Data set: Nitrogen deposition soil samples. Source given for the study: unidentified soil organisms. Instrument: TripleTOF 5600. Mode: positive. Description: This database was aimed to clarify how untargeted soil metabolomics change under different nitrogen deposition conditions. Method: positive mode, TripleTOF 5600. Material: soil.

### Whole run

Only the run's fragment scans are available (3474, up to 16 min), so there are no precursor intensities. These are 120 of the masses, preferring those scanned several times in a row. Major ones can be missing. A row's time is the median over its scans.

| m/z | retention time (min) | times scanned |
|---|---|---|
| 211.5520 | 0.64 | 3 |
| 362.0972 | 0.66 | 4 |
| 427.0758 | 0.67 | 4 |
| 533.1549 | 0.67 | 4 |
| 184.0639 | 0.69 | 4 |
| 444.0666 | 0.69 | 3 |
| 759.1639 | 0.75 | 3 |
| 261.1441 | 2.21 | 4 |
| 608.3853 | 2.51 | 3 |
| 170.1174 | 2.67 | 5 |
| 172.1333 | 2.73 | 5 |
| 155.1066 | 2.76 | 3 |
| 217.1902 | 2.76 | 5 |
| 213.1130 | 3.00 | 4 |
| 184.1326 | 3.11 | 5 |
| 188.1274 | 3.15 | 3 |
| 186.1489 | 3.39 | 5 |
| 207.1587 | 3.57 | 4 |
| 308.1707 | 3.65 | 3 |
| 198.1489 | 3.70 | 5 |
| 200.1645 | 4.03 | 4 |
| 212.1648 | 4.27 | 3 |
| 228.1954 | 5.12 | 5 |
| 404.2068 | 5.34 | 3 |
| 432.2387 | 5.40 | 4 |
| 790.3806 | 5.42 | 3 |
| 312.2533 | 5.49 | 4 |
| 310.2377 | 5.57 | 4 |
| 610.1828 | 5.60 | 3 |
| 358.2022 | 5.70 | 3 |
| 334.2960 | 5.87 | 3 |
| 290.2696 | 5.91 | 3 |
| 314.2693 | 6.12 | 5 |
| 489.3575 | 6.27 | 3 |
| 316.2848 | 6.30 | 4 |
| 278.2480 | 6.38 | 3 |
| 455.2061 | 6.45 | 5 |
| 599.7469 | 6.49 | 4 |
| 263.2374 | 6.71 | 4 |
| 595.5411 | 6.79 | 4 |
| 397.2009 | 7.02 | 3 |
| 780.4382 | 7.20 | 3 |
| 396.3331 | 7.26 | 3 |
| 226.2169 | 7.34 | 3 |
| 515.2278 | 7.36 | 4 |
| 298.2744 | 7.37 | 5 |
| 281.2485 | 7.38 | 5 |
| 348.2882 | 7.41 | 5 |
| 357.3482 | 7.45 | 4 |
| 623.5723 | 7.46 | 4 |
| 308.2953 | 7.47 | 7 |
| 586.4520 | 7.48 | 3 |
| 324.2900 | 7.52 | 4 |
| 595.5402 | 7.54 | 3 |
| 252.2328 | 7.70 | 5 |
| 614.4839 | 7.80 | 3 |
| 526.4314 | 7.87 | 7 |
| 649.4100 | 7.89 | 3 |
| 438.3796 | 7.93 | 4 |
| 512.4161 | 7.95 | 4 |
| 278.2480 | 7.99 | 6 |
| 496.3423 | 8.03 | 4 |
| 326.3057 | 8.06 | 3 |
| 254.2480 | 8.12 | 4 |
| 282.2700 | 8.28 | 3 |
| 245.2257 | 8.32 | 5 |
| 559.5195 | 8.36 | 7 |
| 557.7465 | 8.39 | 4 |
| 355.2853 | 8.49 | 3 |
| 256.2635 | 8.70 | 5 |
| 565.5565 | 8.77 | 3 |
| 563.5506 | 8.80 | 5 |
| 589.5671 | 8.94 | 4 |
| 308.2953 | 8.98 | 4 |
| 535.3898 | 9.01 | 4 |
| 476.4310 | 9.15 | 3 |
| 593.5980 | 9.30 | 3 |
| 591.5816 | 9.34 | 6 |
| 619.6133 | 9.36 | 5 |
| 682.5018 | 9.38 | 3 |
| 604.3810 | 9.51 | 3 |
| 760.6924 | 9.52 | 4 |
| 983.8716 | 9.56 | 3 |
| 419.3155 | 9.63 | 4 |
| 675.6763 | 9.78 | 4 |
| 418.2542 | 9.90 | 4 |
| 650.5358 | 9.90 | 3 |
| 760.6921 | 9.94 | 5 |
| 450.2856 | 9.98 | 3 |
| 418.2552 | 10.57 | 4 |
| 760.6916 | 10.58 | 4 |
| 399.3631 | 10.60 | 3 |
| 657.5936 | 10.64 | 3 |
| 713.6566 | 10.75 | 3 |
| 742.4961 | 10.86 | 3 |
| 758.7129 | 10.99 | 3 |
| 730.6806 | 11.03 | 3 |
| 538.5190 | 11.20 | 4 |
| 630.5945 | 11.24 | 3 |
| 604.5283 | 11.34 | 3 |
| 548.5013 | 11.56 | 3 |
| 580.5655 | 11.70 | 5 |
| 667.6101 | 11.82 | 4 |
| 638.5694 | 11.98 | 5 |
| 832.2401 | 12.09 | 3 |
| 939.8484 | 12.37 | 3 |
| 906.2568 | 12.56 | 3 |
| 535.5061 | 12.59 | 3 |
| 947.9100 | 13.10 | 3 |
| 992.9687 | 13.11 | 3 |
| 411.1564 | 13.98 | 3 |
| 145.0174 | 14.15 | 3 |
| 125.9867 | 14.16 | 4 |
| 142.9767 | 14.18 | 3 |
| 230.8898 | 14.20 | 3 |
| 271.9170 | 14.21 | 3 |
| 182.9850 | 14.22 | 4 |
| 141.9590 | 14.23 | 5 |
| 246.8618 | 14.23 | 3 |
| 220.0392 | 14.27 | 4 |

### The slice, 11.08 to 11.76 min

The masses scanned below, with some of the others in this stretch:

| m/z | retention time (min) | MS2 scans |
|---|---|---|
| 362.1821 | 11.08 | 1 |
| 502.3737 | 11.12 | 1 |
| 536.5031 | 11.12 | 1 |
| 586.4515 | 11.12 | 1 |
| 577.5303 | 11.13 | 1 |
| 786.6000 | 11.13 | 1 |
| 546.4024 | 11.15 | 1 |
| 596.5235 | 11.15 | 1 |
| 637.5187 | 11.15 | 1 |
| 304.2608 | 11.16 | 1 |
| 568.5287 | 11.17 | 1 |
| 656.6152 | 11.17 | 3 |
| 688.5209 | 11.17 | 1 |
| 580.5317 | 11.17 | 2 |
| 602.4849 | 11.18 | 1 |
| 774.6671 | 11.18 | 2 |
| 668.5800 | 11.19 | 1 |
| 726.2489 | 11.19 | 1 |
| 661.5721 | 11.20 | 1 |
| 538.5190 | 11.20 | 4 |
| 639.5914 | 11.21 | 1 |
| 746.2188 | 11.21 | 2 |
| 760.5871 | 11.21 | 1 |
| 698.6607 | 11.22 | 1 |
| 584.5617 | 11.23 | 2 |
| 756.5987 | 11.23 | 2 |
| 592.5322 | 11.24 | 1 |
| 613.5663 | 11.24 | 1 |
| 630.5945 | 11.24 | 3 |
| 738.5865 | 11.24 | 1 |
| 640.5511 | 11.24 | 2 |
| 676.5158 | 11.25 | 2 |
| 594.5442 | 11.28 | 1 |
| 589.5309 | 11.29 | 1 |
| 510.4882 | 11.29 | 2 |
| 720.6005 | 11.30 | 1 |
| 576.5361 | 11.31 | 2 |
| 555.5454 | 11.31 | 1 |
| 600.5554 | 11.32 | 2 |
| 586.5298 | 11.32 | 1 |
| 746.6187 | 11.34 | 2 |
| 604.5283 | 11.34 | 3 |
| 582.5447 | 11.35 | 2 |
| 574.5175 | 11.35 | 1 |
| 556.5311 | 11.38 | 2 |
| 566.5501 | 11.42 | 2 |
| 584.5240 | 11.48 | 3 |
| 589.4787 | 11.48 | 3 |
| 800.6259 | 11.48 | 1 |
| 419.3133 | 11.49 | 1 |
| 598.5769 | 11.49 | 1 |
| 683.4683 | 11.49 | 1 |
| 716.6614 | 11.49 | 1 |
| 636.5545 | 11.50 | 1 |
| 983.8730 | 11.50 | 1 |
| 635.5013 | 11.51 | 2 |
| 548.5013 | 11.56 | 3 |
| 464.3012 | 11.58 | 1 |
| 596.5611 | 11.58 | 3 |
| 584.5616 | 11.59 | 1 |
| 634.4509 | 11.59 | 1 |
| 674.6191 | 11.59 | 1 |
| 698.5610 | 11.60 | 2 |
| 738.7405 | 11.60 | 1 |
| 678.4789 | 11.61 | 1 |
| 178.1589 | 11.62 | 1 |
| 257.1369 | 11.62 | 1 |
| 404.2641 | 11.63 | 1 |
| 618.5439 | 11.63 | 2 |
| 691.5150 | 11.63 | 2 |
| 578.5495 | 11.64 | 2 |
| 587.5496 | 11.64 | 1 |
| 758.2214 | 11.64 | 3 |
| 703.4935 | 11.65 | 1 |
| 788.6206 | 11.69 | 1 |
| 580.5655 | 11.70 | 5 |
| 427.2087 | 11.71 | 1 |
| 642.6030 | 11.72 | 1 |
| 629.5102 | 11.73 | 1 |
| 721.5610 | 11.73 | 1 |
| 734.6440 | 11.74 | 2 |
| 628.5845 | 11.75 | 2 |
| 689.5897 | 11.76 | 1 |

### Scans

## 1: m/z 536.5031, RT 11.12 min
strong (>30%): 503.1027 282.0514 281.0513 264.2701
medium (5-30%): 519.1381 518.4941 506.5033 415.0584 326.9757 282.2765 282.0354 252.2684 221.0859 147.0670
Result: Fragments are those of a ceramide. Mass fits Cer 18:1;O2/16:1, C34H65NO3, as [M+H]+. Double-bond positions are not determined.
Assigned peaks:
- 518.4941 C34H64NO2+ (loss of H2O)
- 264.2701 C18H34N+
- 252.2684 C17H34N+

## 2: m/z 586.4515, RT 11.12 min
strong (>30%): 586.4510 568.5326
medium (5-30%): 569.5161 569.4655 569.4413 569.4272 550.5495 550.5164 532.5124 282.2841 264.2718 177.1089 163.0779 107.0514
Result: Losses from the precursor: NH3 to 569.4272.

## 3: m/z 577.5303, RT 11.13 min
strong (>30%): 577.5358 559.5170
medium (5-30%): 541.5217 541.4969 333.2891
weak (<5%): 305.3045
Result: Ion formula probably C36H69N2O3+.
Candidates for C36H68N2O3 [M+H]+, with the chance of each:
- 2,3-bis(2-hydroxypentadecylamino)phenol, CCCCCCCCCCCCCC(O)CNc1cccc(O)c1NCC(O)CCCCCCCCCCCCC 21%
- other 79%
Assigned peaks:
- 577.5358 precursor
- 559.5170 C36H67N2O2+ (loss of H2O)
- 333.2891 C21H37N2O+

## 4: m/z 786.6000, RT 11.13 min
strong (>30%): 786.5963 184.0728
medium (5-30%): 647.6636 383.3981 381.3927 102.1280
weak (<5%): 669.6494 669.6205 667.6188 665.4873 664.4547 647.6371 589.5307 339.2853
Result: Level 3: PC 36:2 | C44H84NO8P | [M+H]+.
Assigned peaks:
- 786.5963 precursor
- 647.6371 C43H83O3+ (loss of CH2NO5P)
- 184.0728 C5H15NO4P+
- 102.1280 C6H16N+

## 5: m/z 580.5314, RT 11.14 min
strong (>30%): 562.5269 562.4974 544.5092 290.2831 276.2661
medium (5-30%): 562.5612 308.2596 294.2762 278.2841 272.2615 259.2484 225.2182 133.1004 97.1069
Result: The ion is C36H70NO4+.

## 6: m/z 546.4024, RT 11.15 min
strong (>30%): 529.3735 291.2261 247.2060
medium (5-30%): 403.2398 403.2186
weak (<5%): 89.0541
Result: C29H56NO8+; most likely C29H52O8 as [M+NH4]+. No structure assigned.
Assigned peaks:
- 529.3735 C29H53O8+ (loss of NH3)
- 247.2060 C17H27O+

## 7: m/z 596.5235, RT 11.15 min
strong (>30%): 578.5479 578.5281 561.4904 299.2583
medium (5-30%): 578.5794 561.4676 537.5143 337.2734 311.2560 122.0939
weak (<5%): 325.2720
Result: Lipid: DG 15:0_18:2 (C36H66O5, [M+NH4]+).
Assigned peaks:
- 561.4904 C36H65O4+ (loss of H2O + NH3)
- 337.2734 C21H37O3+
- 325.2720 C20H37O3+
- 311.2560 C19H35O3+
- 299.2583 C18H35O3+

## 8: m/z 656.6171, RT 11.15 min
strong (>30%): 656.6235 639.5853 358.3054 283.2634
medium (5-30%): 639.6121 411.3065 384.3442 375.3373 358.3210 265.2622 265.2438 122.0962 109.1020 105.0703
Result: Ion formula probably C40H82NO5+.
Assigned peaks:
- 656.6235 precursor
- 384.3442 C23H46NO3+
- 358.3210 C25H42O+•
- 283.2634 C18H35O2+
- 122.0962 C8H12N+
- 109.1020 C8H13+
- 105.0703 C8H9+

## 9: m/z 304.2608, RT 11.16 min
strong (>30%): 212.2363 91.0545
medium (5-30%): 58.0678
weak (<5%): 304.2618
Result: Tentatively the lipid FA 18:1 amide (C18H35NO, [M+Na]+). Another ion of the same compound would help confirm this.
Assigned peaks:
- 304.2618 precursor
- 212.2363 C14H30N+ (loss of C4H5NaO)
- 91.0545 C7H7+

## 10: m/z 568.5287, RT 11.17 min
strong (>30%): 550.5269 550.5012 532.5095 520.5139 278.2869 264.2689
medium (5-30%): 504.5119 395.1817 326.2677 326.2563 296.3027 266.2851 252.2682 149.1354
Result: Losses from the precursor: 2 H2O to 532.5095, CH2O2 + H2O to 504.5119.

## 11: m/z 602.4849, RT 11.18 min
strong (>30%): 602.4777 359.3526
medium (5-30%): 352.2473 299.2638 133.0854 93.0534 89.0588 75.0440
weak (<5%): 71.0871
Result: By mass alone: 93.0534 C3H9O3+, 89.0588 C4H9O2+, 75.0440 C3H7O2+.

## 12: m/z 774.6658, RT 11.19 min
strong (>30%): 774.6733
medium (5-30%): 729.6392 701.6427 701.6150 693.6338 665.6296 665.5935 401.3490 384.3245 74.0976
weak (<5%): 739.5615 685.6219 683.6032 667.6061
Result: Losses from the precursor: C3H9NO2 to 683.6032. By mass alone: 74.0976 C4H12N+.

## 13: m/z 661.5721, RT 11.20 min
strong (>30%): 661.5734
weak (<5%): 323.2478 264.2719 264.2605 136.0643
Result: Ion formula probably C40H78NaO5+. Another ion of the same compound would help confirm this.

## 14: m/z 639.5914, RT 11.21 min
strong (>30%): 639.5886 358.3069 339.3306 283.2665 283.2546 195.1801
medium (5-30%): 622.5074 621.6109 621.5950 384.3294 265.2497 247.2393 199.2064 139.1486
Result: Ion formula probably C40H79O5+. This scan alone may not settle the call. Some main peaks are unassigned, so the spectrum may be mixed.

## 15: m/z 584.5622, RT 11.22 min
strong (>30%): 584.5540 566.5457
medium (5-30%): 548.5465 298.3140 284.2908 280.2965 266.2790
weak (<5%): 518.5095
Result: Ion formula probably C36H74NO4+. Another ion of the same compound would help confirm this.

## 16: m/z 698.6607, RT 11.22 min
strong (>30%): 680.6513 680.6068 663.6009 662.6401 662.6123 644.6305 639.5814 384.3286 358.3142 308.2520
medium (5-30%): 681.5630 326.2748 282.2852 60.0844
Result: Losses from the precursor: H2O to 680.6513, 2 H2O to 662.6401, 3 H2O to 644.6305. Ranked ion formulas (unconfirmed): C43H89NO3P+, score 0.19.

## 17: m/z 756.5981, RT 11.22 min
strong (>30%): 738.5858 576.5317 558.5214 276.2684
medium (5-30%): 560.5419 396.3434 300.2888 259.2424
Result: C43H82NO9+; most likely C43H81NO9 as [M+H]+. No structure assigned.
Assigned peaks:
- 738.5858 C43H80NO8+ (loss of H2O)
- 576.5317 C37H70NO3+ (loss of C6H12O6)
- 560.5419 C37H70NO2+ (loss of C6H12O7)
- 300.2888 C18H38NO2+
- 276.2684 C19H34N+
- 259.2424 C19H31+

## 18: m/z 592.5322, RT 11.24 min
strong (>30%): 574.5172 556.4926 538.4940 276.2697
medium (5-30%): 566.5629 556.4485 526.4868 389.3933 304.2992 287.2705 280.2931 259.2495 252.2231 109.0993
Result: Tentatively the lipid Cer 37:3;O3 (C37H69NO4, [M+H]+).
Assigned peaks:
- 574.5172 C37H68NO3+ (loss of H2O)
- 526.4868 C32H64NO4+ (loss of C5H6)
- 304.2992 C21H38N+
- 276.2697 C19H34N+

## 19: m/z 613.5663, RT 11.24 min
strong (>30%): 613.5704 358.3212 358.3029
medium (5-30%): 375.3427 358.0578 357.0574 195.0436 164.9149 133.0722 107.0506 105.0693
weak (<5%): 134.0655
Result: Ion formula probably C40H73N2O2+. Another ion of the same compound would help confirm this.

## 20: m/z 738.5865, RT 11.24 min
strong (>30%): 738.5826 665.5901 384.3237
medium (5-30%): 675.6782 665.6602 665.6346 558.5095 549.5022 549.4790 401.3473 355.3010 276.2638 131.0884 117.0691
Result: Ion formula probably C43H80NO8+. Another ion of the same compound would help confirm this.
Assigned peaks:
- 738.5826 precursor
- 558.5095 C33H68NO5+ (loss of C10H12O3)
- 549.4790 C34H63NO4+•
- 355.3010 C25H39O+
- 117.0691 C9H9+

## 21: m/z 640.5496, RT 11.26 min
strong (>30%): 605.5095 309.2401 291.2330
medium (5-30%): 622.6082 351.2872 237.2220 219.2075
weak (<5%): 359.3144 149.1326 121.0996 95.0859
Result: C38H74NO6+; most likely C38H70O6 as [M+NH4]+. No structure assigned. This scan alone may not settle the call.
Assigned peaks:
- 605.5095 C38H69O5+ (loss of H2O + NH3)
- 359.3144 C21H43O4+
- 351.2872 C22H39O3+
- 309.2401 C19H33O3+
- 291.2330 C19H31O2+
- 237.2220 C16H29O+
- 149.1326 C11H17+
- 95.0859 C7H11+

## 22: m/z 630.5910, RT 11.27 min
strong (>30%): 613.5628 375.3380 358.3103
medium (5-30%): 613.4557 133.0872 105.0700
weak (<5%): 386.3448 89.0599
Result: Tentatively CCCCCCCCCCCCCCCC(=O)NCc1cccc(CNC(=O)CCCCCCCCCCCCCCC)c1 or a related isomer (C40H72N2O2, [M+NH4]+).
Assigned peaks:
- 613.5628 C40H73N2O2+ (loss of NH3)
- 386.3448 C26H44NO+
- 375.3380 C24H43N2O+
- 358.3103 C24H40NO+
- 105.0700 C8H9+

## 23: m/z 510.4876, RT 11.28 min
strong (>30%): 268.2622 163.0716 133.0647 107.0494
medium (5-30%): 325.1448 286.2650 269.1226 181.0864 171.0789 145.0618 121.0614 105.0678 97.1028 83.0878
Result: Ion formula probably C32H64NO3+. Another ion of the same compound would help confirm this.

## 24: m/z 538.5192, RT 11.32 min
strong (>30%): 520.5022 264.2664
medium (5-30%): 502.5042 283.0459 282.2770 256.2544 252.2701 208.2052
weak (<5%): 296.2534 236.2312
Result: Cer 18:1;O2/16:0, C34H67NO3, [M+H]+; ceramide by its class-specific fragments.
Assigned peaks:
- 282.2770 C18H36NO+
- 252.2701 C17H34N+
- 208.2052 C14H26N+

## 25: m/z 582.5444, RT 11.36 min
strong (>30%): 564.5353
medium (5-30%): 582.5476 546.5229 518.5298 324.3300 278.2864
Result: C36H72NO4+; most likely C36H71NO4 as [M+H]+. No structure assigned.
Assigned peaks:
- 582.5476 precursor
- 564.5353 C36H70NO3+ (loss of H2O)
- 546.5229 C36H68NO2+ (loss of 2 H2O)
- 518.5298 C35H68NO+ (loss of CH2O2 + H2O)
- 278.2864 C19H36N+

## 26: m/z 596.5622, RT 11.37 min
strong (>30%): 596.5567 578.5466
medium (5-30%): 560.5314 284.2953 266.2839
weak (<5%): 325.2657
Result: C37H74NO4+; most likely C37H73NO4 as [M+H]+. No structure assigned.
Assigned peaks:
- 596.5567 precursor
- 578.5466 C37H72NO3+ (loss of H2O)
- 284.2953 C18H38NO+
- 266.2839 C18H36N+

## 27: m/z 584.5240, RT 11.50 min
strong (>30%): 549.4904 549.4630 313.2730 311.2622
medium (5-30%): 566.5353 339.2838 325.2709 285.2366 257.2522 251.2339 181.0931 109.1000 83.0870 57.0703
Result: The ion is C35H70NO5+.
Assigned peaks:
- 549.4904 C35H65O4+ (loss of H2O + NH3)
- 313.2730 C19H37O3+
- 311.2622 C22H33N+•
- 109.1000 C8H13+
- 57.0703 C4H9+

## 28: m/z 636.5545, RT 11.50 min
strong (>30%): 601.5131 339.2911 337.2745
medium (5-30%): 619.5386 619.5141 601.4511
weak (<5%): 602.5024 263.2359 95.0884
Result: The fragments point to diacylglycerol: DG 18:1_18:2, C39H70O5, [M+NH4]+.
Assigned peaks:
- 339.2911 C21H39O3+
- 337.2745 C21H37O3+
- 263.2359 C18H31O+

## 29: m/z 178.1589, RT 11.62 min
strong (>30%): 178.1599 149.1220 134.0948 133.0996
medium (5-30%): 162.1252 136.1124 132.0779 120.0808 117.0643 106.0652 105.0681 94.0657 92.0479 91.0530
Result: C12H20N+; most likely C12H19N as [M+H]+. No structure assigned. Some main peaks are unassigned, so the spectrum may be mixed.

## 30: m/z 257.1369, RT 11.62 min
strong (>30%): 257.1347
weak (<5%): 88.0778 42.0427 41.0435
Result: The ion is C11H22NaO5+. Another ion of the same compound would help confirm this.

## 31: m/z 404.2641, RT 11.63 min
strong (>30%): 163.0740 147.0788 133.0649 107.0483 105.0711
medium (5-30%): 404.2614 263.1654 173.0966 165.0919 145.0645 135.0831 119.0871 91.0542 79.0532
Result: C20H38NO7+; most likely C20H34O7 as [M+NH4]+. No structure assigned.
Assigned peaks:
- 404.2614 precursor
- 173.0966 C12H13O+
- 165.0919 C10H13O2+
- 145.0645 C10H9O+
- 133.0649 C9H9O+
- 107.0483 C7H7O+
- 105.0711 C8H9+
- 91.0542 C7H7+
- 79.0532 C6H7+

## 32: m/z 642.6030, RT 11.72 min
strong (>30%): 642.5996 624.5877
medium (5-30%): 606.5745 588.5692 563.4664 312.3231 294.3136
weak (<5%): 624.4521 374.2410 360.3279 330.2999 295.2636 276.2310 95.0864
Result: [M+H]+ of Cer 39:0;O4, C39H79NO5.
Assigned peaks:
- 642.5996 precursor
- 624.5877 C39H78NO4+ (loss of H2O)
- 588.5692 C39H74NO2+ (loss of 3 H2O)
- 330.2999 C19H40NO3+
- 295.2636 C19H35O2+
- 294.3136 C20H40N+
- 276.2310 C18H30NO+
- 95.0864 C7H11+

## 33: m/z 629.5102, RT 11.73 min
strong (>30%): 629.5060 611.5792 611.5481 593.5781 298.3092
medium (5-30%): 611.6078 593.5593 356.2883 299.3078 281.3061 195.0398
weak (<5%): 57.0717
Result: Ion formula probably C38H70NaO5+. Another ion of the same compound would help confirm this.

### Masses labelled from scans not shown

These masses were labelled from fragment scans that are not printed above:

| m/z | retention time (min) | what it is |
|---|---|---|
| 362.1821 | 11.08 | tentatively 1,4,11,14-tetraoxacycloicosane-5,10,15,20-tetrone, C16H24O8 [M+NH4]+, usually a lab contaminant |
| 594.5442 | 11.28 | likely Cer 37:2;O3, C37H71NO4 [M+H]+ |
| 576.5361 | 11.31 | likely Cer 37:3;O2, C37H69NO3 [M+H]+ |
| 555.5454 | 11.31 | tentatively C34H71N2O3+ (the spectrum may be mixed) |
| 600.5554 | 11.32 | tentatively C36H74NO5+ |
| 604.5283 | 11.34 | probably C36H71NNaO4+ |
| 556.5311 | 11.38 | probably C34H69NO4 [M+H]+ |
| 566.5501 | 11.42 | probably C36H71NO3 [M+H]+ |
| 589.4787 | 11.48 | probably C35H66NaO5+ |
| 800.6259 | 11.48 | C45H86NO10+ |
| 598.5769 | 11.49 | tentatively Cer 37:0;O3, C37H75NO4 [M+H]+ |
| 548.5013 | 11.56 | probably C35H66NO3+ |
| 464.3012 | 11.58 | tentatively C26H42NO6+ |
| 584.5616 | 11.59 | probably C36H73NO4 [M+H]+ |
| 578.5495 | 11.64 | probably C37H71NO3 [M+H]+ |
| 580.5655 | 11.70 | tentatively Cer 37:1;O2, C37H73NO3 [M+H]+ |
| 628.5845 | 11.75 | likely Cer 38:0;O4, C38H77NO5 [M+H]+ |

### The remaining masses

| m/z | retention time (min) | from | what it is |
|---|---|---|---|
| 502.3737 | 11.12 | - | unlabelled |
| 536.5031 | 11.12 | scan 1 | Cer 18:1;O2/16:1, C34H65NO3 [M+H]+ |
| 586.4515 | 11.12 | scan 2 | unlabelled |
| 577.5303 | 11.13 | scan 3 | tentatively C36H69N2O3+ |
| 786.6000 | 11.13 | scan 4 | PC 36:2, C44H84NO8P [M+H]+ |
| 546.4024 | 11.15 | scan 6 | probably C29H52O8 [M+NH4]+ |
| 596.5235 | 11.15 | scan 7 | DG 15:0_18:2, C36H66O5 [M+NH4]+ |
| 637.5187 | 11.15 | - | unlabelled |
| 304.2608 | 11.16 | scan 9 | tentatively FA 18:1 amide, C18H35NO [M+Na]+, usually a lab contaminant |
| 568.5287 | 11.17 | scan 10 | unlabelled |
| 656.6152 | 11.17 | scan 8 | tentatively C40H82NO5+ |
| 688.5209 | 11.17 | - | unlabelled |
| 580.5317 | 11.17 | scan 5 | probably C36H70NO4+ |
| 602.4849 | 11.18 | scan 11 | unlabelled |
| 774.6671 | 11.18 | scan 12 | unlabelled |
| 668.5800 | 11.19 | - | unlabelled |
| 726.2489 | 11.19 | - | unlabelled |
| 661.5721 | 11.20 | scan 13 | tentatively C40H78NaO5+ |
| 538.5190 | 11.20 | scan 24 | Cer 18:1;O2/16:0, C34H67NO3 [M+H]+ |
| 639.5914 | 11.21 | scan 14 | tentatively C40H79O5+ (the spectrum may be mixed) |
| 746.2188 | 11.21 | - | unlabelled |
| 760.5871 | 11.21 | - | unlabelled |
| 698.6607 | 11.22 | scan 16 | unlabelled |
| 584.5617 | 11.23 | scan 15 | tentatively C36H74NO4+ |
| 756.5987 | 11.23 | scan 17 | probably C43H81NO9 [M+H]+ |
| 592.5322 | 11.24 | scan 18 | tentatively Cer 37:3;O3, C37H69NO4 [M+H]+ |
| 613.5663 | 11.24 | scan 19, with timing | probably [M+H]+ of the molecule that gives 630.5945 (C40H72N2O2) |
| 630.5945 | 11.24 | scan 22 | tentatively CCCCCCCCCCCCCCCC(=O)NCc1cccc(CNC(=O)CCCCCCCCCCCCCCC)c1 or an isomer, C40H72N2O2 [M+NH4]+ |
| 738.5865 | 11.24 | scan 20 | tentatively C43H80NO8+ |
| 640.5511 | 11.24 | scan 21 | probably C38H70O6 [M+NH4]+ |
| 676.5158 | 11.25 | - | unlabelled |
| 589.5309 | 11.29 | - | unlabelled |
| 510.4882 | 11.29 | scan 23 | tentatively C32H64NO3+ |
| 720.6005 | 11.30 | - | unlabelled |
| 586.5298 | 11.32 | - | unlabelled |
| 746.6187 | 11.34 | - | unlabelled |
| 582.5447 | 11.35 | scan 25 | probably C36H71NO4 [M+H]+ |
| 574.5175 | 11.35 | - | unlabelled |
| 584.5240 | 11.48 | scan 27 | C35H70NO5+ |
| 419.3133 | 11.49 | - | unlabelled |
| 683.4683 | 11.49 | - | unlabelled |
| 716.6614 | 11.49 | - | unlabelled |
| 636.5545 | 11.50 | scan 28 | DG 18:1_18:2, C39H70O5 [M+NH4]+ |
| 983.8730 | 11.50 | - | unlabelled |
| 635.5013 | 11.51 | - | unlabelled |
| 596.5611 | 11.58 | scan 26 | probably C37H73NO4 [M+H]+ |
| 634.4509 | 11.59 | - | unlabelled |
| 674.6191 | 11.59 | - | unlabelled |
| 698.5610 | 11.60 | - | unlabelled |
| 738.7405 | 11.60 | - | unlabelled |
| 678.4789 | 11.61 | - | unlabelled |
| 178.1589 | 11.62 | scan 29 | probably C12H19N [M+H]+ (the spectrum may be mixed) |
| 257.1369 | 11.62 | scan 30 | probably C11H22NaO5+ |
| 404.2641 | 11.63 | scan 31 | probably C20H34O7 [M+NH4]+ |
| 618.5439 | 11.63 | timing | probably [M+Na]+ of the molecule that gives 596.5611 (C37H73NO4) |
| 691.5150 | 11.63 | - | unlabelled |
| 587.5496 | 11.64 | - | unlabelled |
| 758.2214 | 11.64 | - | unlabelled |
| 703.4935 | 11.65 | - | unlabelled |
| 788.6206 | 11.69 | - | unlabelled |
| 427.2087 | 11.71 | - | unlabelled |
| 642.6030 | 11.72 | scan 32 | Cer 39:0;O4, C39H79NO5 [M+H]+ |
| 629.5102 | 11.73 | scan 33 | tentatively C38H70NaO5+ |
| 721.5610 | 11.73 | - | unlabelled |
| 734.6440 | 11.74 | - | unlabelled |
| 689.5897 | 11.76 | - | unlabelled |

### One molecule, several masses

- At 11.24 min, 2 masses probably come from one molecule, tentatively CCCCCCCCCCCCCCCC(=O)NCc1cccc(CNC(=O)CCCCCCCCCCCCCCC)c1 or an isomer (C40H72N2O2): 630.5945 [M+NH4]+ and 613.5663 [M+H]+.
- At 11.58 min, 2 masses probably come from one molecule, C37H73NO4: 596.5611 [M+H]+ and 618.5439 [M+Na]+.